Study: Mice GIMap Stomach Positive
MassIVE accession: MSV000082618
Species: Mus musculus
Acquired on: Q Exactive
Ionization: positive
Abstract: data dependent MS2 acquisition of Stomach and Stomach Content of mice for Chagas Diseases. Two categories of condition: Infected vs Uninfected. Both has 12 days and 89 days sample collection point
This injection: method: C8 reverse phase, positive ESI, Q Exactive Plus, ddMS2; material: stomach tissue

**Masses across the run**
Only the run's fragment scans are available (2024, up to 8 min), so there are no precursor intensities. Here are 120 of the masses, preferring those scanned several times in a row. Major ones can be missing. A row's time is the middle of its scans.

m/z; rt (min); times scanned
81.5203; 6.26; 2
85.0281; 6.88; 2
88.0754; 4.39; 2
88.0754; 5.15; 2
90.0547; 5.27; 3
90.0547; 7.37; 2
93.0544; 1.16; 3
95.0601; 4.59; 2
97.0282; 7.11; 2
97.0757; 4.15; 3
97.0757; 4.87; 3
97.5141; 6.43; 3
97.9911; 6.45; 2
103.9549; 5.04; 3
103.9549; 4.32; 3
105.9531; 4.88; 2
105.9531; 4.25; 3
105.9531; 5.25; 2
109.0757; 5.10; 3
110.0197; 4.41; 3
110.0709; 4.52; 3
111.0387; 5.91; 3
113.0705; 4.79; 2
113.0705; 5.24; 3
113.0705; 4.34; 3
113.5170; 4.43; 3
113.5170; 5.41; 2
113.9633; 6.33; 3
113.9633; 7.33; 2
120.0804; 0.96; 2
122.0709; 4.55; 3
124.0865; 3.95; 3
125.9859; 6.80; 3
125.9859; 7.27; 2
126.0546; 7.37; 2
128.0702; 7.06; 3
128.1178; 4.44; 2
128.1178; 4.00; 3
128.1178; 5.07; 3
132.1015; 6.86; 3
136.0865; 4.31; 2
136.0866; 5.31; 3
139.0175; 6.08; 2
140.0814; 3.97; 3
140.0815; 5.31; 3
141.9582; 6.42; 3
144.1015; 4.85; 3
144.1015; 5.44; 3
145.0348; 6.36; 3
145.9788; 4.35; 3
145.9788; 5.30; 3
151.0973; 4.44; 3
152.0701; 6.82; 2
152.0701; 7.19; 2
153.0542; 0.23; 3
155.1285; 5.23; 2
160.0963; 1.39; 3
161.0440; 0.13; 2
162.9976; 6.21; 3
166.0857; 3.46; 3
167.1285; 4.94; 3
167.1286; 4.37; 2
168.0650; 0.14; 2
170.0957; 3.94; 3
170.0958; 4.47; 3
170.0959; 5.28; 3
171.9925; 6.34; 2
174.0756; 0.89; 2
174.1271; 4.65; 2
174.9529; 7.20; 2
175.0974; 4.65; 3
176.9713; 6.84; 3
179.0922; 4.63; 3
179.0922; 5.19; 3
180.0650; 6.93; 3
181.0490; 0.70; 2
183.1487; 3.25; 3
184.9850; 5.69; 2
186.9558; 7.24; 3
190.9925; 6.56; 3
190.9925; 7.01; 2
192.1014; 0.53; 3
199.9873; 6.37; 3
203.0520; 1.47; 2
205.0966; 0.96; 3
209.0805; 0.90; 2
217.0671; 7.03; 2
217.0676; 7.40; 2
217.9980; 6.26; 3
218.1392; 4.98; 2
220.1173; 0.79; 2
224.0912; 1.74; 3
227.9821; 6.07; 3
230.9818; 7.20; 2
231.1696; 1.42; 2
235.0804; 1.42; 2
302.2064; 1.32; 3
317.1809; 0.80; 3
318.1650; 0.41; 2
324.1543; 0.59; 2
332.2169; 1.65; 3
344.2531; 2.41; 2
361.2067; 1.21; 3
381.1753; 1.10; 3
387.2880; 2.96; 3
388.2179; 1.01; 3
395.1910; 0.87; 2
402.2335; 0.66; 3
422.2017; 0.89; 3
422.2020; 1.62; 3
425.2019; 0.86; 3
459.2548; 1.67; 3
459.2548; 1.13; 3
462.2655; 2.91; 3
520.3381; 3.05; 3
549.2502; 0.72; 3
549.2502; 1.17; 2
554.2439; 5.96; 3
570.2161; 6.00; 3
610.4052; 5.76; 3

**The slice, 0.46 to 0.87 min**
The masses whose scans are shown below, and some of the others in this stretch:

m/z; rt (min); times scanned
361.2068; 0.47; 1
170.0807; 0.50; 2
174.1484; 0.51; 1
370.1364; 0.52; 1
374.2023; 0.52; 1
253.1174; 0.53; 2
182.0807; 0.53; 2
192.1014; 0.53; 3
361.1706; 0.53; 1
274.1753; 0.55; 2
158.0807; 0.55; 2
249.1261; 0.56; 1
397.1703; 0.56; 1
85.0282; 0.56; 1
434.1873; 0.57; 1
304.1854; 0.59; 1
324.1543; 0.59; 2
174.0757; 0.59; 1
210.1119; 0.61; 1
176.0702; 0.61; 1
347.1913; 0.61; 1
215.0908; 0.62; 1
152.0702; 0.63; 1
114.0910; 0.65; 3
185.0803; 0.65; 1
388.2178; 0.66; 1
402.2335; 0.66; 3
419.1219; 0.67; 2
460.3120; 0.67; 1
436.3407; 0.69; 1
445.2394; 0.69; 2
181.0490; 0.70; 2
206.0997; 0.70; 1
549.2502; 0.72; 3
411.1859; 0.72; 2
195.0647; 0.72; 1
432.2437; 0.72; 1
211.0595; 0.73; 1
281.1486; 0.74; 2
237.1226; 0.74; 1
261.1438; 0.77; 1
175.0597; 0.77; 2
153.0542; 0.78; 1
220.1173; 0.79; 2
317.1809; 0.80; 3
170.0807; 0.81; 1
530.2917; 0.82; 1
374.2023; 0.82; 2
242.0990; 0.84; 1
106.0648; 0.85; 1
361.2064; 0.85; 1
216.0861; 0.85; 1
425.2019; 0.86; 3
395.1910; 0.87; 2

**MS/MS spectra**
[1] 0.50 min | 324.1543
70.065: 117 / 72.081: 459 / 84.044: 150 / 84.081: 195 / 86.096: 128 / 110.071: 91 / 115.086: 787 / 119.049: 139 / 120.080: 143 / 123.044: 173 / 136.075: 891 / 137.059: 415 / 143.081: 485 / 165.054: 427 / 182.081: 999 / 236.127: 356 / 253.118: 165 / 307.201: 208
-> Assigned product ions: 182.081 C9H12NO3+, 165.054 C9H9O3+, 143.081 C6H11N2O2+, 136.075 C8H10NO+, 115.086 C5H11N2O+, 72.081 C4H10N+. Tentatively Ala-Ala-Tyr, CC(N)C(=O)NC(C)C(=O)NC(Cc1ccc(O)cc1)C(=O)O or a related isomer (C15H21N3O5, [M+H]+). (p = 0.61)

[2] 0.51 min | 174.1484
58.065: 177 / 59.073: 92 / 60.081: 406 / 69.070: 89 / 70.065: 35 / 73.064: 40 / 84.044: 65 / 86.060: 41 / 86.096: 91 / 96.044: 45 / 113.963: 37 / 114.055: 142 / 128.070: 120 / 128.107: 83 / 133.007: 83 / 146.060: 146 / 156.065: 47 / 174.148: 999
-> Fragment formulas: 86.096 C5H12N+, 69.070 C5H9+, 60.081 C3H10N+, 58.065 C3H8N+. Ion formula C9H20NO2+; adduct and structure open. (p = 1.00).
Structure candidates for C9H19NO2 [M+H]+, most likely first: 3-methyl-2-(trimethylammonio)pentanoate, CCC(C)C(C(=O)[O-])[N+](C)(C)C, p=0.16; [(1S)-1-carboxy-3-methylbutyl]-trimethylazanium, CC(C)CC(C(=O)[O-])[N+](C)(C)C, p=0.11; none of these, p=0.73

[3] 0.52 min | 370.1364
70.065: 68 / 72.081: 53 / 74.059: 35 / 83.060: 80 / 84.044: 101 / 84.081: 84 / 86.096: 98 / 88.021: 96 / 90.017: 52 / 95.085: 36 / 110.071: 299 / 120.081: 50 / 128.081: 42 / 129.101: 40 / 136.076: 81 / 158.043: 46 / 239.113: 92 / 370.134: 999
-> Small ions: 136.076 C8H10NO+, 110.071 C5H8N3+, 86.096 C5H12N+, 84.081 C5H10N+, 84.044 C4H6NO+.

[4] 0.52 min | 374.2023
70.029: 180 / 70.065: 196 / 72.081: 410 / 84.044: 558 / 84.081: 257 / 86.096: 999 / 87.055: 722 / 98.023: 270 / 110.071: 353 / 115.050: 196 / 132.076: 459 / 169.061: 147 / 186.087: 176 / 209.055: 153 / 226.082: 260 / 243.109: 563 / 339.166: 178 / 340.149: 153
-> Neutral losses: H2O + NH3 to 339.166. Assigned ions: 243.109 C9H15N4O4+, 132.076 C4H10N3O2+, 87.055 C3H7N2O+, 86.096 C5H12N+, 84.044 C4H6NO+, 72.081 C4H10N+. Tentatively Asn-Gln-Ile, CCC(C)C(NC(=O)C(CCC(N)=O)NC(=O)C(N)CC(N)=O)C(=O)O or a related isomer (C15H27N5O6, [M+H]+). (p = 0.51). Likely class: Polypeptides.
Structure candidates for C15H27N5O6 [M+H]+, most likely first: Asn-Gln-Ile, CCC(C)C(NC(=O)C(CCC(N)=O)NC(=O)C(N)CC(N)=O)C(=O)O, p=0.20; Asn-Gln-Leu, CC(C)CC(NC(=O)C(CCC(N)=O)NC(=O)C(N)CC(N)=O)C(=O)O, p=0.11; none of these, p=0.69

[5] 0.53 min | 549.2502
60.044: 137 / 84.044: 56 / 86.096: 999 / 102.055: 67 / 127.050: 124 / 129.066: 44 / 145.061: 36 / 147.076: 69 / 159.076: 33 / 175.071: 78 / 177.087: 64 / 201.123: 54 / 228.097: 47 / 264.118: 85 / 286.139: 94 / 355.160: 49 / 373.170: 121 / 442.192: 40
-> Peaks explained: 86.096 C5H12N+, 60.044 C2H6NO+. C21H37N6O11+; most likely C21H36N6O11 as [M+H]+. No structure assigned. (p = 0.99) Likely class: Polypeptides.

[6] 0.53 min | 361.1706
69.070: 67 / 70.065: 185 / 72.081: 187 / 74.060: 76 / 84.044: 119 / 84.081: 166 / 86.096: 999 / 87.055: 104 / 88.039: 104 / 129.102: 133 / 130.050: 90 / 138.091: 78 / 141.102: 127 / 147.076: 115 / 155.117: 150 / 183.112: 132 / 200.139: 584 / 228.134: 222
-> Peaks explained: 228.134 C10H18N3O3+, 200.139 C9H18N3O2+, 86.096 C5H12N+, 72.081 C4H10N+. C14H25N4O7+; most likely C14H24N4O7 as [M+H]+. No structure assigned. (p = 1.00).
Structure candidates for C14H24N4O7 [M+H]+, most likely first: Asn-Ile-Asp, CCC(C)C(NC(=O)C(N)CC(N)=O)C(=O)NC(CC(=O)O)C(=O)O, p=0.08; Asn-Leu-Asp, CC(C)CC(NC(=O)C(N)CC(N)=O)C(=O)NC(CC(=O)O)C(=O)O, p=0.04; none of these, p=0.88

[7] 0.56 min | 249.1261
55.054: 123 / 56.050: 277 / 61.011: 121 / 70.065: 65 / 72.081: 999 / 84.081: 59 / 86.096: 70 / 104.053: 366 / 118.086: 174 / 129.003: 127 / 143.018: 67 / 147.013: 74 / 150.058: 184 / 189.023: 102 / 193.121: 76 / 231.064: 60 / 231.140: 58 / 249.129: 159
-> Fragment formulas: 104.053 C4H10NS+, 72.081 C4H10N+, 56.050 C3H6N+. C10H21N2O3S+; most likely C10H20N2O3S as [M+H]+. No structure assigned. (p = 0.94).
Structure candidates for C10H20N2O3S [M+H]+, most likely first: met-val, CSCCC(N)C(=O)NC(C(=O)O)C(C)C, p=0.10; CSCCC(NC(=O)C(N)C(C)C)C(=O)O, p=0.05; none of these, p=0.85

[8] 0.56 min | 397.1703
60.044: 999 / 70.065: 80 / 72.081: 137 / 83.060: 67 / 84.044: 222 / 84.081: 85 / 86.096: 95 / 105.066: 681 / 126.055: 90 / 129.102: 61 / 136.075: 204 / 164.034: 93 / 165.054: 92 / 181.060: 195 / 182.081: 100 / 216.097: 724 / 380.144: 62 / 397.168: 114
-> Fragment formulas: 216.097 C8H14N3O4+, 60.044 C2H6NO+. Tentatively Ser-Gln-Tyr, NC(=O)CCC(NC(=O)C(N)CO)C(=O)NC(Cc1ccc(O)cc1)C(=O)O or a related isomer (C17H24N4O7, [M+H]+). (p = 0.61) Likely class: Polypeptides.

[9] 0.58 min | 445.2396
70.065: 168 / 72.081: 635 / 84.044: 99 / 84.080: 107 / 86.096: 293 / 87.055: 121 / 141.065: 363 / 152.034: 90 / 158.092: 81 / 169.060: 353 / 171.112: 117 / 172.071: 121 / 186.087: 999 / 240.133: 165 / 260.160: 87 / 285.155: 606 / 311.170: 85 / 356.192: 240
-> Fragment formulas: 186.087 C7H12N3O3+, 72.081 C4H10N+. C18H33N6O7+; most likely C18H32N6O7 as [M+H]+. No structure assigned. (p = 0.97).
Structure candidates for C18H32N6O7 [M+H]+, most likely first: CC(N)C(=O)NC(CC(N)=O)C(=O)NC(C(=O)NC(C)C(=O)NC(C)C(=O)O)C(C)C (in silico), p=0.15; none of these, p=0.85

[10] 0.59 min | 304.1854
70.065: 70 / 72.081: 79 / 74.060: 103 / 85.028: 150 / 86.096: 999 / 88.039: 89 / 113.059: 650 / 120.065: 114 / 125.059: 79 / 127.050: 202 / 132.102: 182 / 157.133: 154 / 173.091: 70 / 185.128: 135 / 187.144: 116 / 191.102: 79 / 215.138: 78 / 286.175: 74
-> Peaks explained: 132.102 C6H14NO2+, 127.050 C5H7N2O2+, 113.059 C6H9O2+, 86.096 C5H12N+. C13H26N3O5+; most likely C13H25N3O5 as [M+H]+. No structure assigned. (p = 0.98)

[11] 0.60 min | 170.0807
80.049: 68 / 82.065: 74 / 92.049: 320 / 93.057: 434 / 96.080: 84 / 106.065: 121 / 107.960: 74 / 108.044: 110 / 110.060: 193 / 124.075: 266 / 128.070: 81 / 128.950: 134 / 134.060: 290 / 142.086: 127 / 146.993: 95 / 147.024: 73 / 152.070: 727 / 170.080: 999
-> Fragment formulas: 152.070 C8H10NO2+, 134.060 C8H8NO+, 124.075 C7H10NO+, 92.049 C6H6N+. Ion formula C8H12NO3+; adduct and structure open. (p = 0.93)

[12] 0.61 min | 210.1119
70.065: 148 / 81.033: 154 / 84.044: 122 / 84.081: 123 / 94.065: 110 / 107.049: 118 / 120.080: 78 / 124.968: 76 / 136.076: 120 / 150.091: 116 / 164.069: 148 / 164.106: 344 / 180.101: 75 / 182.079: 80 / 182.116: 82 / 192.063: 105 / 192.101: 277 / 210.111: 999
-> Peaks explained: 192.101 C11H14NO2+, 164.106 C10H14NO+, 81.033 C5H5O+. Ion formula C11H16NO3+; adduct and structure open. (p = 0.99)

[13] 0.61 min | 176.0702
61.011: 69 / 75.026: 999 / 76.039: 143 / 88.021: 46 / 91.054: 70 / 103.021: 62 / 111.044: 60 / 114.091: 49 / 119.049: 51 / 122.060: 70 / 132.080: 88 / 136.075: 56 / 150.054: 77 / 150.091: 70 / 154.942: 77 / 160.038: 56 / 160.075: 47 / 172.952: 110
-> Best ion formula, uncertain: C10H10NO2+. This ion alone may not settle the call. Some main peaks are unassigned, so the spectrum may be mixed.

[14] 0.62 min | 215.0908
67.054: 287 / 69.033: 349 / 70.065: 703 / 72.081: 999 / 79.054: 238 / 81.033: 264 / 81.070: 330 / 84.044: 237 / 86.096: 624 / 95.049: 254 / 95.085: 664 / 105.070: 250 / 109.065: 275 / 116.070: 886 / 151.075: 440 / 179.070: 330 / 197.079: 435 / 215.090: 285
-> Neutral losses: H2O to 197.079, 2 H2O to 179.070, CH2O2 + H2O to 151.075, C6H10O4 to 69.033. Small ions: 151.075 C9H11O2+, 95.085 C7H11+, 72.081 C4H10N+, 70.065 C4H8N+, 69.033 C4H5O+.

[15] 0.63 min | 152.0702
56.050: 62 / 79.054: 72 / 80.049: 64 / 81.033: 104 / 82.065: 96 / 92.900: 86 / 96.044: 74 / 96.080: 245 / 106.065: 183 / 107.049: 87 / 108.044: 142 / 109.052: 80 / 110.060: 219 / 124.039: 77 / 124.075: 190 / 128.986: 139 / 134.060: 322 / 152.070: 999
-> Fragment formulas: 134.060 C8H8NO+, 124.075 C7H10NO+, 110.060 C6H8NO+, 108.044 C6H6NO+, 106.065 C7H8N+, 96.080 C6H10N+. Ion formula C8H10NO2+; adduct and structure open. (p = 1.00)

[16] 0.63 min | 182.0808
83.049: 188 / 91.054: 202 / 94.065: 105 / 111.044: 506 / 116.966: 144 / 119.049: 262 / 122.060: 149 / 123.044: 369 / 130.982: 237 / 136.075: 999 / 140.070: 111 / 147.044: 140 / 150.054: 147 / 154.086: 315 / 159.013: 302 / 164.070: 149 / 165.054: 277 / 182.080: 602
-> Peaks explained: 165.054 C9H9O3+, 154.086 C8H12NO2+, 136.075 C8H10NO+, 123.044 C7H7O2+, 119.049 C8H7O+, 111.044 C6H7O2+. Ion formula C9H12NO3+; adduct and structure open. Possibly formed in the source. (p = 1.00)

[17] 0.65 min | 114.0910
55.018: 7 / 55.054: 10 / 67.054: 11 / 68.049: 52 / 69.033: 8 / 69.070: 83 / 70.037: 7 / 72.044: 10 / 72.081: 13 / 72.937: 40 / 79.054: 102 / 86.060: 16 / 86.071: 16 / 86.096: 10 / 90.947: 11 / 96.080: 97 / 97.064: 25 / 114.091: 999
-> Ion formula C6H12NO+; adduct and structure open. (p = 1.00)

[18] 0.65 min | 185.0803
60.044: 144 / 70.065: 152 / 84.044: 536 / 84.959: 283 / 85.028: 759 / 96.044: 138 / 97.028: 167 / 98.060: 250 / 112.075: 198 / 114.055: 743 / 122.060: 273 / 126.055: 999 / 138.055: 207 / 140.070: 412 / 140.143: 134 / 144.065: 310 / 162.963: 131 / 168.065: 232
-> Small ions: 144.065 C6H10NO3+, 140.070 C7H10NO2+, 126.055 C6H8NO2+, 114.055 C5H8NO2+, 85.028 C4H5O2+.

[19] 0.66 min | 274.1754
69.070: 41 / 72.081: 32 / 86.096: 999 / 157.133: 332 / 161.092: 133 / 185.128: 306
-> Fragments: 157.133 C8H17N2O+, 86.096 C5H12N+. C12H24N3O4+; most likely C12H23N3O4 as [M+H]+. No structure assigned. (p = 0.97).
Structure candidates for C12H23N3O4 [M+H]+, most likely first: Ile-Ala-Ala, CCC(C)C(N)C(=O)NC(C)C(=O)NC(C)C(=O)O, p=0.15; Leu-Ala-Ala, CC(C)CC(N)C(=O)NC(C)C(=O)NC(C)C(=O)O, p=0.11; none of these, p=0.74

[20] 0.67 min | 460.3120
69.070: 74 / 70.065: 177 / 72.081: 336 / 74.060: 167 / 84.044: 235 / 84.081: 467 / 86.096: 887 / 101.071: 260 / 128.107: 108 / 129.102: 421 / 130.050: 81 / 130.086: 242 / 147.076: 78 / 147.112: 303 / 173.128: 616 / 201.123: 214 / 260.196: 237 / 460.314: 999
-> Assigned product ions: 173.128 C8H17N2O2+, 147.112 C6H15N2O2+, 129.102 C6H13N2O+, 86.096 C5H12N+, 84.081 C5H10N+, 72.081 C4H10N+. C21H42N5O6+; most likely C21H41N5O6 as [M+H]+. No structure assigned. (p = 0.99)

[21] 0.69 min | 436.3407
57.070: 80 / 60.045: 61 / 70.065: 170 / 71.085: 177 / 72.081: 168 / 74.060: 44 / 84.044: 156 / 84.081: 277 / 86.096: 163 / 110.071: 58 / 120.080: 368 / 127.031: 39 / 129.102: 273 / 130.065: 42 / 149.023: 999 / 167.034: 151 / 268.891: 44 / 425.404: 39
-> Assigned ions: 149.023 C8H5O3+, 71.085 C5H11+. Ion formula C26H46NO4+; adduct and structure open. (p = 0.99)

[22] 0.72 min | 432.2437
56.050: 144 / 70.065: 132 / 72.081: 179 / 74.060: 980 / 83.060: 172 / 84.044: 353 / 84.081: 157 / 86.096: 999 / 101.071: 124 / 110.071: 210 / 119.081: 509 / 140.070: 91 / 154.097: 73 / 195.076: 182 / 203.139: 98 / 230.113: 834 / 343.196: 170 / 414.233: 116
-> Assigned product ions: 230.113 C9H16N3O4+, 119.081 C4H11N2O2+, 86.096 C5H12N+, 74.060 C3H8NO+. C18H34N5O7+; most likely C18H33N5O7 as [M+H]+. No structure assigned. (p = 0.98)

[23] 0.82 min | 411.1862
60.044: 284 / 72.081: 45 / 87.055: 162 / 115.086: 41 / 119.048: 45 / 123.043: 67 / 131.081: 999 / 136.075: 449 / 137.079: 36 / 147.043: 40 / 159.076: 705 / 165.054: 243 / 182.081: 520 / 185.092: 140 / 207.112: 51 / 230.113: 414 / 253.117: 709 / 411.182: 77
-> Fragments: 253.117 C12H17N2O4+, 182.081 C9H12NO3+, 159.076 C6H11N2O3+, 131.081 C5H11N2O2+. C18H27N4O7+; most likely C18H26N4O7 as [M+H]+. No structure assigned. (p = 0.99).
Structure candidates for C18H26N4O7 [M+H]+, most likely first: CC(NC(=O)C(N)CO)C(=O)NC(C)C(=O)NC(Cc1ccc(O)cc1)C(=O)O (in silico), p=0.19; none of these, p=0.81

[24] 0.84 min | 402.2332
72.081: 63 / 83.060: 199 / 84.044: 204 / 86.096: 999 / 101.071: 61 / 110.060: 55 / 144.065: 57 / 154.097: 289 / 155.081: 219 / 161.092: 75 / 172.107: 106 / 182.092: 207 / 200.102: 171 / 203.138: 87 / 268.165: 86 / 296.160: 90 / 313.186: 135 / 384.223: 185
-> Assigned product ions: 182.092 C8H12N3O2+, 155.081 C7H11N2O2+, 154.097 C7H12N3O+, 86.096 C5H12N+. C17H32N5O6+; most likely C17H31N5O6 as [M+H]+. No structure assigned. (p = 1.00).
Structure candidates for C17H31N5O6 [M+H]+, most likely first: CCC(C)C(NC(=O)C(C)NC(=O)C(N)CCC(N)=O)C(=O)NC(C)C(=O)O (in silico), p=0.19; none of these, p=0.81

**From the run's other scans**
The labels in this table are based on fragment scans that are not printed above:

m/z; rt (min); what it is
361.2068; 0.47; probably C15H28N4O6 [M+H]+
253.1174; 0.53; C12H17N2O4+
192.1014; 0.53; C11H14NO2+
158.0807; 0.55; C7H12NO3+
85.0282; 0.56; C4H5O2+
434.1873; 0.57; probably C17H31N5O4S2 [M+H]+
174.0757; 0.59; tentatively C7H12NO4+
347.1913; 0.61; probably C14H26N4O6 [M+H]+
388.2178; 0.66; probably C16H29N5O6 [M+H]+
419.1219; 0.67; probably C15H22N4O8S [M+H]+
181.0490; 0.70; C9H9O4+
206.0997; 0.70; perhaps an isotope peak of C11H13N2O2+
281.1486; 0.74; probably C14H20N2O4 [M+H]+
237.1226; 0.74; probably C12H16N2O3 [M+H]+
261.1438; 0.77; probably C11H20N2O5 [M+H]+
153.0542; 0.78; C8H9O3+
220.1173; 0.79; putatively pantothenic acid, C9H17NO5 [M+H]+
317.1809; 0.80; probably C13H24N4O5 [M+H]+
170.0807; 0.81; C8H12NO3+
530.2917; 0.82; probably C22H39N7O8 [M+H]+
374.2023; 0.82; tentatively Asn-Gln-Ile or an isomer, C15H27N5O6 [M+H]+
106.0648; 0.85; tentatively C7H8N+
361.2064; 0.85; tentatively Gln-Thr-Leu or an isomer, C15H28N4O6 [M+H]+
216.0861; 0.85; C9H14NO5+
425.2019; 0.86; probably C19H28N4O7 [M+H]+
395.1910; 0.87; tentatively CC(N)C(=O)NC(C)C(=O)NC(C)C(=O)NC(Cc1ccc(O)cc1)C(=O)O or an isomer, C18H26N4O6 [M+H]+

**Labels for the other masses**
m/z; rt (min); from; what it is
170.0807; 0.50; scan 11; C8H12NO3+
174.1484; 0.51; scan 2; C9H20NO2+
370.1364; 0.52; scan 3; not assigned
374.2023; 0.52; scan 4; tentatively Asn-Gln-Ile or an isomer, C15H27N5O6 [M+H]+
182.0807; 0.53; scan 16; C9H12NO3+
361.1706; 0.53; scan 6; probably C14H24N4O7 [M+H]+
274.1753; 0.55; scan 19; probably C12H23N3O4 [M+H]+
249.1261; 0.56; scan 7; probably C10H20N2O3S [M+H]+
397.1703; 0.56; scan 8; tentatively Ser-Gln-Tyr or an isomer, C17H24N4O7 [M+H]+
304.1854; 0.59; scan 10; probably C13H25N3O5 [M+H]+
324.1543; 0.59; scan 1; tentatively Ala-Ala-Tyr or an isomer, C15H21N3O5 [M+H]+
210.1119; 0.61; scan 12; C11H16NO3+
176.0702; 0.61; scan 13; tentatively C10H10NO2+ (the spectrum may be mixed)
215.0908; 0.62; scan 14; not assigned
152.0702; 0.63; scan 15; C8H10NO2+
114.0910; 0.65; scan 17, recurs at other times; C6H12NO+ (perhaps background, or a peak's tail)
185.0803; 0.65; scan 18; not assigned
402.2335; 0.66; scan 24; probably C17H31N5O6 [M+H]+
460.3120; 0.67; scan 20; probably C21H41N5O6 [M+H]+
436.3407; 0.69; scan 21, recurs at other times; C26H46NO4+ (perhaps background, or a peak's tail)
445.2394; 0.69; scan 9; probably C18H32N6O7 [M+H]+
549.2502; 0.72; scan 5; probably C21H36N6O11 [M+H]+
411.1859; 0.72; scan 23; probably C18H26N4O7 [M+H]+
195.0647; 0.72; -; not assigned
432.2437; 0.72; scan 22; probably C18H33N5O7 [M+H]+
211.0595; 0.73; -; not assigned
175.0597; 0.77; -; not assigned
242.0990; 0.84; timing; probably [M+Na]+ of the molecule that gives 220.1173 (putatively pantothenic acid)

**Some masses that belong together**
- At 0.79 min, 2 masses probably come from one molecule, putatively pantothenic acid (C9H17NO5): 220.1173 [M+H]+ and 242.0990 [M+Na]+.